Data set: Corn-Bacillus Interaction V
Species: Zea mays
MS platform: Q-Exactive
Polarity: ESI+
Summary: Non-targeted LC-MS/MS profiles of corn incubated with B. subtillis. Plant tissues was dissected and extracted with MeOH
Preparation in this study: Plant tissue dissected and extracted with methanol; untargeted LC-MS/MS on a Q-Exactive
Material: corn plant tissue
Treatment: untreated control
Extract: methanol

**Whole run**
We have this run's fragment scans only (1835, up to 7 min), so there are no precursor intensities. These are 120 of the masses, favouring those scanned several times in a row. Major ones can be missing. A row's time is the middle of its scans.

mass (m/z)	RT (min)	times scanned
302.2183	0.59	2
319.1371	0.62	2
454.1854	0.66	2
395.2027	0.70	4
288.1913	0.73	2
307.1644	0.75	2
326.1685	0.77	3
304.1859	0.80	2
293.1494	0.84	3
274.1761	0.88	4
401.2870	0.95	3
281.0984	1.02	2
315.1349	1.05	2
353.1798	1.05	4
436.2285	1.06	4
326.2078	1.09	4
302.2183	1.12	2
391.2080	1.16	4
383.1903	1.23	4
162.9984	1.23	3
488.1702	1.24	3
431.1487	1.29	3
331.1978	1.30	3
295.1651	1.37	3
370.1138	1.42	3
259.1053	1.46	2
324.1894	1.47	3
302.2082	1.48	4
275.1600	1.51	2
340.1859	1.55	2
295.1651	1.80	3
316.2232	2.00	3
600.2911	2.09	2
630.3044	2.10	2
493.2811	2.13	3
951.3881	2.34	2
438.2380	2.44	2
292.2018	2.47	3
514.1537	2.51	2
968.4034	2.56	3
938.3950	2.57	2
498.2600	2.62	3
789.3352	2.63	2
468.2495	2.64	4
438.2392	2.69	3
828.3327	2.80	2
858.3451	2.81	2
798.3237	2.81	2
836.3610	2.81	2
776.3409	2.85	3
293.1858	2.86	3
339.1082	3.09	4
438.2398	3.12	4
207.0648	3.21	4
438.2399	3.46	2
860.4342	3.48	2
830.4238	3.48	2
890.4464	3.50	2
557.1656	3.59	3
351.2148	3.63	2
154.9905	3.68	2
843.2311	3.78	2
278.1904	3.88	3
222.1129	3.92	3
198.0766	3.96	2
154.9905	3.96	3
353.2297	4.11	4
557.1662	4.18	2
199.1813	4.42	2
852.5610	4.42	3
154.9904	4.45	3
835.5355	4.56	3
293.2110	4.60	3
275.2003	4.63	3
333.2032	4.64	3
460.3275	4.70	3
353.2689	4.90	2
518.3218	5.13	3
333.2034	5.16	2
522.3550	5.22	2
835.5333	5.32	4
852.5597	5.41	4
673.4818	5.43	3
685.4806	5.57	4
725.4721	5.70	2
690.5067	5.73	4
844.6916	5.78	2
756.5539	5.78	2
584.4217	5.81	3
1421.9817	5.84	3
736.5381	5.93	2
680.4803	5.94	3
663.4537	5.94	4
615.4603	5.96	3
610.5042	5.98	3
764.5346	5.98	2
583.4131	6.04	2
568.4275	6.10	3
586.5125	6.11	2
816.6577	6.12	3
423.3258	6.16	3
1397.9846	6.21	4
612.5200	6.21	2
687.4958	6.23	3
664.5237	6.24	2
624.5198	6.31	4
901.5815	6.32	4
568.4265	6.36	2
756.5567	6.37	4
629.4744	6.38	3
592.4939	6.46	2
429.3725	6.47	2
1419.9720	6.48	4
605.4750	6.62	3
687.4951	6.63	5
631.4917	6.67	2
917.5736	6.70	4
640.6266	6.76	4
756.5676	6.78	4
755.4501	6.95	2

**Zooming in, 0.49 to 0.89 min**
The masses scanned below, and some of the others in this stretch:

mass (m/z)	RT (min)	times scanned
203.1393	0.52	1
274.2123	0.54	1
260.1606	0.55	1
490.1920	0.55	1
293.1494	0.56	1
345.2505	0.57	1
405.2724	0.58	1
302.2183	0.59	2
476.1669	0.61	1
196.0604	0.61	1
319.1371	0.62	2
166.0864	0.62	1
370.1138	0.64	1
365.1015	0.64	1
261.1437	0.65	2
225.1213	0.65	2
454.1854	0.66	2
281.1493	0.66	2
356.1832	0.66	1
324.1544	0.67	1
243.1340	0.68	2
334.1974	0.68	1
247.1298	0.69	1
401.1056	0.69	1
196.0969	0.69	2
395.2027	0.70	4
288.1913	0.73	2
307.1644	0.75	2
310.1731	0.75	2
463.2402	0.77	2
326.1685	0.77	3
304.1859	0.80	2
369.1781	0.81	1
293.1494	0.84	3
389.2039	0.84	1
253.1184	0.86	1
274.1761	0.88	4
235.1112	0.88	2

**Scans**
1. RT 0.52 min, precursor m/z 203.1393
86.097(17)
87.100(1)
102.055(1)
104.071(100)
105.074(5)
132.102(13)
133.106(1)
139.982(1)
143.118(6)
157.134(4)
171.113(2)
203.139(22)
Ion formula C9H19N2O3+; adduct and structure open. Class: Carboxylic acids and derivatives.
Annotated peaks: 86.097: C5H12N+ loss of C4H7NO3; 104.071: C4H10NO2+ loss of C5H9NO; 132.102: C6H14NO2+ loss of C3H5NO; 143.118: C7H15N2O+ loss of C2H4O2; 157.134: C8H17N2O+ loss of CH2O2; 203.139: C9H19N2O3+ precursor

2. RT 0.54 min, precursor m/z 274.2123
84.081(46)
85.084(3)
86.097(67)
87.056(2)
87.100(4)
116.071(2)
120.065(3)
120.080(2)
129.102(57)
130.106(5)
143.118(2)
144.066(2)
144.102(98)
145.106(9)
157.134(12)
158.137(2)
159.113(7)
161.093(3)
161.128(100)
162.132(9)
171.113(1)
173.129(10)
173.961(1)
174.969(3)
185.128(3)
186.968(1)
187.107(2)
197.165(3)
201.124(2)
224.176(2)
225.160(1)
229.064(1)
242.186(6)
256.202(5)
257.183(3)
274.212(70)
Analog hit: isoleucyl-lysine | CCC(C)C(N)C(=O)NC(CCCCN)C(=O)O | [M+H]+ | delta +14.0157 | +CH2. Likely C13H27N3O3, observed as [M+H]+. Treat the relationship as a lead only.
Annotated peaks: 84.081: C5H10N+ loss of C8H18N2O3; 86.097: C5H12N+ loss of C8H16N2O3; 116.071: C5H10NO2+ loss of C8H18N2O; 120.065: C4H10NO3+ loss of C9H18N2; 120.080: C8H10N+; 129.102: C6H13N2O+ loss of C7H15NO2; 143.118: C7H15N2O+ loss of C6H13NO2; 144.066: C6H10NO3+ loss of C7H18N2; 144.102: C7H14NO2+ loss of C6H14N2O; 157.134: C8H17N2O+ loss of C5H11NO2; 161.128: C7H17N2O2+ loss of C6H11NO; 242.186: C12H24N3O2+ loss of CH4O; 256.202: C13H26N3O2+ loss of H2O; 274.212: C13H28N3O3+ precursor

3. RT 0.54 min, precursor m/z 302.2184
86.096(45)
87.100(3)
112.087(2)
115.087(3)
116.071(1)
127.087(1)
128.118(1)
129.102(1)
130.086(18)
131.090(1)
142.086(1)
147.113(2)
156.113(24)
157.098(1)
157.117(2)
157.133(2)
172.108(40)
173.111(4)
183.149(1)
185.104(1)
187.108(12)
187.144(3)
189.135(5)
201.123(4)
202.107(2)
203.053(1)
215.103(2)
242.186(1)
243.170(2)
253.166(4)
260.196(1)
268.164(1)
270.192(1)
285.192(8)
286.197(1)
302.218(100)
Ion C13H28N5O3+, likely [M+H]+ of C13H27N5O3; structure open. Class: Carboxylic acids and derivatives.
Annotated peaks: 86.096: C5H12N+; 112.087: C5H10N3+ loss of C8H18N2O3; 115.087: C5H11N2O+ loss of C8H17N3O2; 130.086: C6H12NO2+ loss of C7H16N4O; 147.113: C6H15N2O2+ loss of C7H13N3O; 156.113: C7H14N3O+ loss of C6H14N2O2; 172.108: C7H14N3O2+ loss of C6H14N2O; 187.108: C8H15N2O3+ loss of C5H13N3; 187.144: C9H19N2O2+ loss of C4H9N3O; 189.135: C7H17N4O2+ loss of C6H11NO; 201.123: C9H17N2O3+ loss of C4H11N3; 243.170: C12H23N2O3+ loss of CH5N3; 253.166: C12H21N4O2+; 285.192: C13H25N4O3+ loss of NH3; 302.218: C13H28N5O3+ precursor

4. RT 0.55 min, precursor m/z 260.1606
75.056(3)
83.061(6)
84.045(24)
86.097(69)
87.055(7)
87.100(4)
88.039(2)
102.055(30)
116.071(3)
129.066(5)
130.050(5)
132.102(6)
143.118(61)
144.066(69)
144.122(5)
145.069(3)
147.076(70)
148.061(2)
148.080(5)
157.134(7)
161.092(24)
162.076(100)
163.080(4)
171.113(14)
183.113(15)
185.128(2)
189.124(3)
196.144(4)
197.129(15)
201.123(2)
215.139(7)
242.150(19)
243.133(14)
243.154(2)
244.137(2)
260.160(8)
Ion C11H22N3O4+, likely [M+H]+ of C11H21N3O4; structure open. Class: Carboxylic acids and derivatives.
Annotated peaks: 83.061: C4H7N2+ loss of C7H15NO4; 84.045: C4H6NO+ loss of C7H16N2O3; 86.097: C5H12N+ loss of C6H10N2O4; 87.055: C3H7N2O+ loss of C8H15NO3; 102.055: C4H8NO2+ loss of C7H14N2O2; 129.066: C5H9N2O2+ loss of C6H13NO2; 130.050: C5H8NO3+ loss of C6H14N2O; 132.102: C6H14NO2+ loss of C5H8N2O2; 143.118: C7H15N2O+ loss of C4H7NO3; 144.066: C6H10NO3+ loss of C5H12N2O; 147.076: C5H11N2O3+ loss of C6H11NO; 157.134: C8H17N2O+ loss of C3H5NO3; 161.092: C6H13N2O3+ loss of C5H9NO; 162.076: C6H12NO4+ loss of C5H10N2; 171.113: C8H15N2O2+ loss of C3H7NO2; 183.113: C9H15N2O2+ loss of C2H7NO2; 196.144: C10H18N3O+ loss of CH2O2 + H2O; 197.129: C10H17N2O2+ loss of CH5NO2; 215.139: C10H19N2O3+ loss of CH3NO; 242.150: C11H20N3O3+ loss of H2O; 243.133: C11H19N2O4+ loss of NH3; 260.160: C11H22N3O4+ precursor

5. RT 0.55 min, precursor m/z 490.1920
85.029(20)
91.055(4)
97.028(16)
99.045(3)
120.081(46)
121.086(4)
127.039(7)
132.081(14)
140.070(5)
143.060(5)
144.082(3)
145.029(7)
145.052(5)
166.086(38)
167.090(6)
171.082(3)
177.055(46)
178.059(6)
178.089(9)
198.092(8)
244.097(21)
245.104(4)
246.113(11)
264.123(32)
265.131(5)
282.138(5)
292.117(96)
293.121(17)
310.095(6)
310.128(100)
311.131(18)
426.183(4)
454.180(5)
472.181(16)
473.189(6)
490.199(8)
Ion C21H32NO12+, likely [M+H]+ of C21H31NO12; structure open. Class: Carboxylic acids and derivatives.
Chance of each structure for C21H31NO12 [M+H]+: O=C(O)C(Cc1ccccc1)NCC1(O)OCC(O)C(OC2OC(CO)C(O)C(O)C2O)C1O 0.24; O=C(O)C(Cc1ccccc1)NCC1(O)OC(CO)C(OC2OC(CO)C(O)C(O)C2O)C1O (in silico) 0.06; not listed 0.70
Annotated peaks: 85.029: C4H5O2+; 97.028: C5H5O2+; 120.081: C8H10N+; 127.039: C6H7O3+; 132.081: C9H10N+; 140.070: C7H10NO2+; 145.029: C9H5O2+; 166.086: C9H12NO2+; 177.055: C10H9O3+; 198.092: C13H12NO+; 244.097: C14H14NO3+; 246.113: C14H16NO3+; 264.123: C14H18NO4+; 292.117: C15H18NO5+ loss of C6H14O7; 310.128: C15H20NO6+ loss of C6H12O6; 472.181: C21H30NO11+ loss of H2O

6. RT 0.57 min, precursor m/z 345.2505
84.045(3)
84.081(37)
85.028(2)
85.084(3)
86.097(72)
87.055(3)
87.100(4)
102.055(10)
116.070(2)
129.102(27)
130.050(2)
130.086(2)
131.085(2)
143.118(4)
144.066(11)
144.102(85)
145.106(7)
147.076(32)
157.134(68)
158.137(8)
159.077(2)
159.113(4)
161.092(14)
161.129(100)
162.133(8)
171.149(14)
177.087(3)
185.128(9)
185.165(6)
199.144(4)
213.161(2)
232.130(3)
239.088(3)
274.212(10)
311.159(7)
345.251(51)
Ion C16H33N4O4+, likely [M+H]+ of C16H32N4O4; structure open. Class: Polypeptides.
Annotated peaks: 84.081: C5H10N+; 86.097: C5H12N+; 102.055: C4H8NO2+; 129.102: C6H13N2O+; 143.118: C7H15N2O+; 144.066: C6H10NO3+; 144.102: C7H14NO2+; 147.076: C5H11N2O3+ loss of C11H22N2O; 157.134: C8H17N2O+ loss of C8H16N2O3; 161.092: C6H13N2O3+ loss of C10H20N2O; 161.129: C7H17N2O2+ loss of C9H16N2O2; 171.149: C9H19N2O+ loss of C7H14N2O3; 185.128: C9H17N2O2+ loss of C7H16N2O2; 185.165: C10H21N2O+ loss of C6H12N2O3; 199.144: C10H19N2O2+ loss of C6H14N2O2; 274.212: C13H28N3O3+ loss of C3H5NO; 345.251: C16H33N4O4+ precursor

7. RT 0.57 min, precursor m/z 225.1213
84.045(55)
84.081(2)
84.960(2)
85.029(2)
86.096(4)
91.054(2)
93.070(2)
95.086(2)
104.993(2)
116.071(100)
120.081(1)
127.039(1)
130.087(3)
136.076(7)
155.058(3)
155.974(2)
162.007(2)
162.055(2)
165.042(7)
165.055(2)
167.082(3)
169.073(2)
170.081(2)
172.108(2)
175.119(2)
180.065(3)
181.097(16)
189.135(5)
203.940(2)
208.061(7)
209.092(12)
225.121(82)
Ion formula C9H18N2NaO3+; adduct and structure open. Another ion of the same compound would help confirm this.
Annotated peaks: 84.045: C4H6NO+ loss of C5H12NNaO2; 116.071: C5H10NO2+ loss of C4H8NNaO; 136.076: C8H10NO+; 225.121: C9H18N2NaO3+ precursor

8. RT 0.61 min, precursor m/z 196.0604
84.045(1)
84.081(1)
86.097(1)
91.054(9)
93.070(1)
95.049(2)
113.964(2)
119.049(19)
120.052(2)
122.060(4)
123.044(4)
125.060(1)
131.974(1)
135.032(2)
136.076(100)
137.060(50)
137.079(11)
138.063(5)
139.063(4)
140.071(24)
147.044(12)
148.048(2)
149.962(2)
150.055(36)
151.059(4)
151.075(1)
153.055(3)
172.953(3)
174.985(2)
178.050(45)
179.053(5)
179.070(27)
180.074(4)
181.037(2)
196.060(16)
Ion C9H10NO4+, likely [M+H]+ of C9H9NO4; structure open.
Chance of each structure for C9H9NO4 [M+H]+: 2-Hydroxy-7-methoxy-2H-1,4-benzoxazin-3(4H)-one, COc1ccc2c(c1)OC(O)C(=O)N2 0.26; not listed 0.74
Annotated peaks: 91.054: C7H7+ loss of C2H3NO4; 119.049: C8H7O+ loss of CH3NO3; 122.060: C7H8NO+ loss of C2H2O3; 137.060: C8H9O2+ loss of CHNO2; 140.071: C7H10NO2+ loss of C2O2; 150.055: C8H8NO2+ loss of CH2O2; 178.050: C9H8NO3+ loss of H2O; 196.060: C9H10NO4+ precursor

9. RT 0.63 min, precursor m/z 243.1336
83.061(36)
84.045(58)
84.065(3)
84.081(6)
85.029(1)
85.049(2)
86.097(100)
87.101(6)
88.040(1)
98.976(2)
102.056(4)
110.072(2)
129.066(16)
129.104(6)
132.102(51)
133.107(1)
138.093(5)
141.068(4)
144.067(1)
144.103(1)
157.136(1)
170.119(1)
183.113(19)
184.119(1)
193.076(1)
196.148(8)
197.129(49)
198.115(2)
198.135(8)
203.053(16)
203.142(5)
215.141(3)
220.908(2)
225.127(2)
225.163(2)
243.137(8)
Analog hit: Pyroglutamylvaline | CC(C)C(NC(=O)C1CCC(=O)N1)C(=O)O | [M+H]+ | delta +14.0157 | +CH2. Likely C11H18N2O4, observed as [M+H]+. The link is tentative.
Annotated peaks: 84.045: C4H6NO+ loss of C7H13NO3; 84.081: C5H10N+ loss of C6H9NO4; 86.097: C5H12N+ loss of C6H7NO4; 129.066: C5H9N2O2+ loss of C6H10O2; 132.102: C6H14NO2+ loss of C5H5NO2; 183.113: C9H15N2O2+ loss of C2H4O2; 197.129: C10H17N2O2+ loss of CH2O2; 243.137: C11H19N2O4+ precursor

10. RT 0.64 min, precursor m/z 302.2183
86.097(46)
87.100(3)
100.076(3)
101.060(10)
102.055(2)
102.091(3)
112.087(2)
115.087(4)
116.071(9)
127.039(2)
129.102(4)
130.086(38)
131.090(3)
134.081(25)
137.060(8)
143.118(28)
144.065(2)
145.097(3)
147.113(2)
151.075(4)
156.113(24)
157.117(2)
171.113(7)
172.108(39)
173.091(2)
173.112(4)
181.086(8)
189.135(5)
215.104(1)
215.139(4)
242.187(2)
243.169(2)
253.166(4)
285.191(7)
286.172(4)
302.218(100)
Ion C13H28N5O3+, likely [M+H]+ of C13H27N5O3; structure open. Class: Carboxylic acids and derivatives.
Annotated peaks: 86.097: C5H12N+; 100.076: C5H10NO+; 101.060: C5H9O2+; 102.091: C5H12NO+; 112.087: C5H10N3+ loss of C8H18N2O3; 115.087: C5H11N2O+ loss of C8H17N3O2; 116.071: C5H10NO2+ loss of C8H18N4O; 129.102: C6H13N2O+ loss of C7H15N3O2; 130.086: C6H12NO2+ loss of C7H16N4O; 134.081: C5H12NO3+ loss of C8H16N4; 137.060: C8H9O2+; 143.118: C7H15N2O+ loss of C6H13N3O2; 144.065: C6H10NO3+ loss of C7H18N4; 145.097: C6H13N2O2+ loss of C7H15N3O; 151.075: C9H11O2+; 156.113: C7H14N3O+ loss of C6H14N2O2; 171.113: C8H15N2O2+ loss of C5H13N3O; 172.108: C7H14N3O2+ loss of C6H14N2O; 189.135: C7H17N4O2+ loss of C6H11NO; 215.139: C10H19N2O3+ loss of C3H9N3; 253.166: C12H21N4O2+; 285.191: C13H25N4O3+ loss of NH3; 302.218: C13H28N5O3+ precursor

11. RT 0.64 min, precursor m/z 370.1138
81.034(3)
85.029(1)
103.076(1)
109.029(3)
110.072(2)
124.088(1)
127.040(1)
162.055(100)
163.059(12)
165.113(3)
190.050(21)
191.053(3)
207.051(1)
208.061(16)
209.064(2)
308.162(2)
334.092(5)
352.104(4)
Ion C16H20NO9+, likely [M+H]+ of C16H19NO9; structure open.
Chance of each structure for C16H19NO9 [M+H]+: 7-hydroxy-2-oxindole-3-acetic acid beta-glucoside, O=C(O)CC1C(=O)Nc2c(OC3OC(CO)C(O)C(O)C3O)cccc21 0.15; not listed 0.85
Annotated peaks: 162.055: C9H8NO2+; 190.050: C10H8NO3+ loss of C6H12O6; 208.061: C10H10NO4+ loss of C6H10O5; 334.092: C16H16NO7+ loss of 2 H2O

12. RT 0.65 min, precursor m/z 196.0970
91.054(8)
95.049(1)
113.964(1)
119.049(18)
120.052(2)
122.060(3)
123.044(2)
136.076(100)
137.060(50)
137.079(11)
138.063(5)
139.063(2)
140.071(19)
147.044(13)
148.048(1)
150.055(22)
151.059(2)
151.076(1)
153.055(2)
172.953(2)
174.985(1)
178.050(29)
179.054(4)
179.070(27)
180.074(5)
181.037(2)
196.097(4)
C10H13NO3, [M+H]+: Tyrosine methyl ester or an isomer (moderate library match). COC(=O)C(N)Cc1ccc(O)cc1. Belongs to Carboxylic acids and derivatives.
Annotated peaks: 91.054: C7H7+ loss of C3H7NO3; 119.049: C8H7O+ loss of C2H7NO2; 136.076: C8H10NO+ loss of C2H4O2; 137.060: C8H9O2+ loss of C2H5NO; 147.044: C9H7O2+; 151.076: C9H11O2+ loss of CH3NO; 179.070: C10H11O3+ loss of NH3; 196.097: C10H14NO3+ precursor

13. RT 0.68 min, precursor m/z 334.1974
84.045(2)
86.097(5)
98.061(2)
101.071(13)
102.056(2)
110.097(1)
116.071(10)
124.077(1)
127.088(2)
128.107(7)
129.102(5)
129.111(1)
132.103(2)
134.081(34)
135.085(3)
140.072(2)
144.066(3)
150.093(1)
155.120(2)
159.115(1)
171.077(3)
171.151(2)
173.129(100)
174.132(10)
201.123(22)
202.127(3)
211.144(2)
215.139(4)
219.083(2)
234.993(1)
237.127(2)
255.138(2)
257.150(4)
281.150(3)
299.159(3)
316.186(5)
Ion C14H28N3O6+, likely [M+H]+ of C14H27N3O6; structure open.
Annotated peaks: 86.097: C5H12N+; 101.071: C4H9N2O+; 116.071: C5H10NO2+; 128.107: C7H14NO+; 129.102: C6H13N2O+; 134.081: C5H12NO3+; 173.129: C8H17N2O2+ loss of C6H11NO4; 201.123: C9H17N2O3+ loss of C5H11NO3; 215.139: C10H19N2O3+ loss of C4H9NO3; 257.150: C12H21N2O4+ loss of C2H7NO2; 316.186: C14H26N3O5+ loss of H2O

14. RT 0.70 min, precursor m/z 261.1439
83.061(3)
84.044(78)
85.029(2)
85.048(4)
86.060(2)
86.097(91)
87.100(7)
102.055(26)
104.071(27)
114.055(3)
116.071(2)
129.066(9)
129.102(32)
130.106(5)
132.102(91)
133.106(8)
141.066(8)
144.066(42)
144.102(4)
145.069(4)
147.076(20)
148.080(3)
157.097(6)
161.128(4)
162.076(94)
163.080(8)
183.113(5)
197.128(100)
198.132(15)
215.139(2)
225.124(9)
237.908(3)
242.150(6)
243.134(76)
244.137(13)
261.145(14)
Ion C11H21N2O5+, likely [M+H]+ of C11H20N2O5; structure open. Class: Carboxylic acids and derivatives.
Chance of each structure for C11H20N2O5 [M+H]+: Glu-Leu, CC(C)CC(NC(=O)C(N)CCC(=O)O)C(=O)O 0.08; glutamylisoleucine, CCC(C)C(NC(=O)C(N)CCC(=O)O)C(=O)O 0.05; not listed 0.87
Annotated peaks: 84.044: C4H6NO+ loss of C7H15NO4; 86.097: C5H12N+ loss of C6H9NO5; 102.055: C4H8NO2+ loss of C7H13NO3; 104.071: C4H10NO2+ loss of C7H11NO3; 129.066: C5H9N2O2+ loss of C6H12O3; 129.102: C6H13N2O+ loss of C5H8O4; 132.102: C6H14NO2+ loss of C5H7NO3; 141.066: C6H9N2O2+ loss of C5H12O3; 144.066: C6H10NO3+ loss of C5H11NO2; 147.076: C5H11N2O3+ loss of C6H10O2; 157.097: C7H13N2O2+ loss of C4H8O3; 162.076: C6H12NO4+ loss of C5H9NO; 183.113: C9H15N2O2+ loss of C2H6O3; 197.128: C10H17N2O2+ loss of CH2O2 + H2O; 225.124: C11H17N2O3+ loss of 2 H2O; 243.134: C11H19N2O4+ loss of H2O; 261.145: C11H21N2O5+ precursor

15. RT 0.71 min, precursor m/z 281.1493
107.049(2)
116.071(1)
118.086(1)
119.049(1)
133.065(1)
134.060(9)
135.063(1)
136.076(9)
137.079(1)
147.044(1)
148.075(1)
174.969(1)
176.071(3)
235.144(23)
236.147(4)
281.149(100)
Ion formula probably C14H21N2O4+. Class: Carboxylic acids and derivatives.
Annotated peaks: 107.049: C7H7O+ loss of C7H14N2O3; 133.065: C9H9O+ loss of C5H12N2O3; 134.060: C8H8NO+ loss of C6H13NO3; 136.076: C8H10NO+ loss of C6H11NO3; 176.071: C10H10NO2+ loss of C4H11NO2; 235.144: C13H19N2O2+ loss of CH2O2; 281.149: C14H21N2O4+ precursor

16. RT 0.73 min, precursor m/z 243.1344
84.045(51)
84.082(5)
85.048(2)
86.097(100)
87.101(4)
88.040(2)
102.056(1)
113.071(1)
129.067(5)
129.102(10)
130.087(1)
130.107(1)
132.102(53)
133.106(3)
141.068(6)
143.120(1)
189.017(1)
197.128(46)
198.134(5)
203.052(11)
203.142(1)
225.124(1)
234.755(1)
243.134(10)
Comes out with scan 14, and the two masses fit one molecule, C11H20N2O5, as [M+H]+ there and [M+H-H2O]+ here. That would make the ion C11H19N2O4+.
Annotated peaks: 84.045: C4H6NO+ loss of C7H13NO3; 84.082: C5H10N+ loss of C6H9NO4; 86.097: C5H12N+ loss of C6H7NO4; 130.087: C6H12NO2+ loss of C5H7NO2; 132.102: C6H14NO2+ loss of C5H5NO2; 197.128: C10H17N2O2+ loss of CH2O2; 225.124: C11H17N2O3+ loss of H2O; 243.134: C11H19N2O4+ precursor

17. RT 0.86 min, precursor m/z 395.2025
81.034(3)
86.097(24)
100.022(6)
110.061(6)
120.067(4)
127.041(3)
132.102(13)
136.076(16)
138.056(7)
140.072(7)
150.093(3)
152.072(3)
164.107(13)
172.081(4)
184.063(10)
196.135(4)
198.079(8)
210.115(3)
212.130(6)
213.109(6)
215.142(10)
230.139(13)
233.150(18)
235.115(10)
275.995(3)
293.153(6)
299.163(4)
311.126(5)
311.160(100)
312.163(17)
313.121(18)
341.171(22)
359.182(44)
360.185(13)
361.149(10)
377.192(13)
Ion C16H31N2O9+, likely [M+H]+ of C16H30N2O9; structure open. A better scan would help confirm this.
Annotated peaks: 86.097: C5H12N+; 110.061: C6H8NO+; 132.102: C6H14NO2+; 136.076: C8H10NO+; 164.107: C10H14NO+; 184.063: C11H8N2O+•; 213.109: C6H17N2O6+ loss of C10H14O3; 215.142: C15H19O+; 230.139: C11H20NO4+ loss of C5H11NO5; 233.150: C10H21N2O4+ loss of C6H10O5; 311.160: C15H23N2O5+; 341.171: C16H25N2O6+ loss of 3 H2O; 359.182: C16H27N2O7+ loss of 2 H2O; 377.192: C16H29N2O8+ loss of H2O

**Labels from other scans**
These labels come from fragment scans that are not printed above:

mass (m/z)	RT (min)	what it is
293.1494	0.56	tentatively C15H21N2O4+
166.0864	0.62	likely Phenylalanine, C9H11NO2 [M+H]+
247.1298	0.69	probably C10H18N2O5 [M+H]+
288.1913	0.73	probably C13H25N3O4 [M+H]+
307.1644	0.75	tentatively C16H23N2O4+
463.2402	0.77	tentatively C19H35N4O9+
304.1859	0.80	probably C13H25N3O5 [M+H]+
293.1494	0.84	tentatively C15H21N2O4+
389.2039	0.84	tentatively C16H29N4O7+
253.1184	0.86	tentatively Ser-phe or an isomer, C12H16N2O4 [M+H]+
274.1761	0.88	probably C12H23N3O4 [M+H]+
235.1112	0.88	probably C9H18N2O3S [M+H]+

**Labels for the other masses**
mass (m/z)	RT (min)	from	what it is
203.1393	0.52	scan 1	C9H19N2O3+
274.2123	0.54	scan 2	probably C13H27N3O3 [M+H]+
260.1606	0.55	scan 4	probably C11H21N3O4 [M+H]+
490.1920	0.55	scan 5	probably C21H31NO12 [M+H]+
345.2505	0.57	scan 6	probably C16H32N4O4 [M+H]+
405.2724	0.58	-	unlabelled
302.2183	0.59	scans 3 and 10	probably C13H27N5O3 [M+H]+
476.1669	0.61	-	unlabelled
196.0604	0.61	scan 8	probably C9H9NO4 [M+H]+
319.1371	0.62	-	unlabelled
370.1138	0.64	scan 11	probably C16H19NO9 [M+H]+
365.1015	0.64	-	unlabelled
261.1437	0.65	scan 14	probably C11H20N2O5 [M+H]+
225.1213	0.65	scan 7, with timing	probably C9H18N2NaO3+, though it may just be [M+H-2H2O]+ of the molecule that gives 261.1437 (C11H20N2O5)
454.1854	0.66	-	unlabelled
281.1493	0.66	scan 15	tentatively C14H21N2O4+
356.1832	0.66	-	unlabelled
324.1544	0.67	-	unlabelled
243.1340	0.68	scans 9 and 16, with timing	probably [M+H-H2O]+ of the molecule that gives 261.1437 (C11H20N2O5)
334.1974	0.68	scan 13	probably C14H27N3O6 [M+H]+
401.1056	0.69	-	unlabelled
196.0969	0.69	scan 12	tentatively Tyrosine methyl ester or an isomer, C10H13NO3 [M+H]+
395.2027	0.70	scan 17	probably C16H30N2O9 [M+H]+
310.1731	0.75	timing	probably [M+Na]+ of the molecule that gives 288.1913 (C13H25N3O4)
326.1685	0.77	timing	probably [M+Na]+ of the molecule that gives 304.1859 (C13H25N3O5)
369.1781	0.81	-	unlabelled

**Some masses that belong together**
- At 0.65 min, 2 masses probably come from one molecule, C11H20N2O5: 261.1437 [M+H]+ and 243.1340 [M+H-H2O]+.
- At 0.73 min, 2 masses probably come from one molecule, C13H25N3O4: 288.1913 [M+H]+ and 310.1731 [M+Na]+.
- At 0.80 min, 2 masses probably come from one molecule, C13H25N3O5: 304.1859 [M+H]+ and 326.1685 [M+Na]+.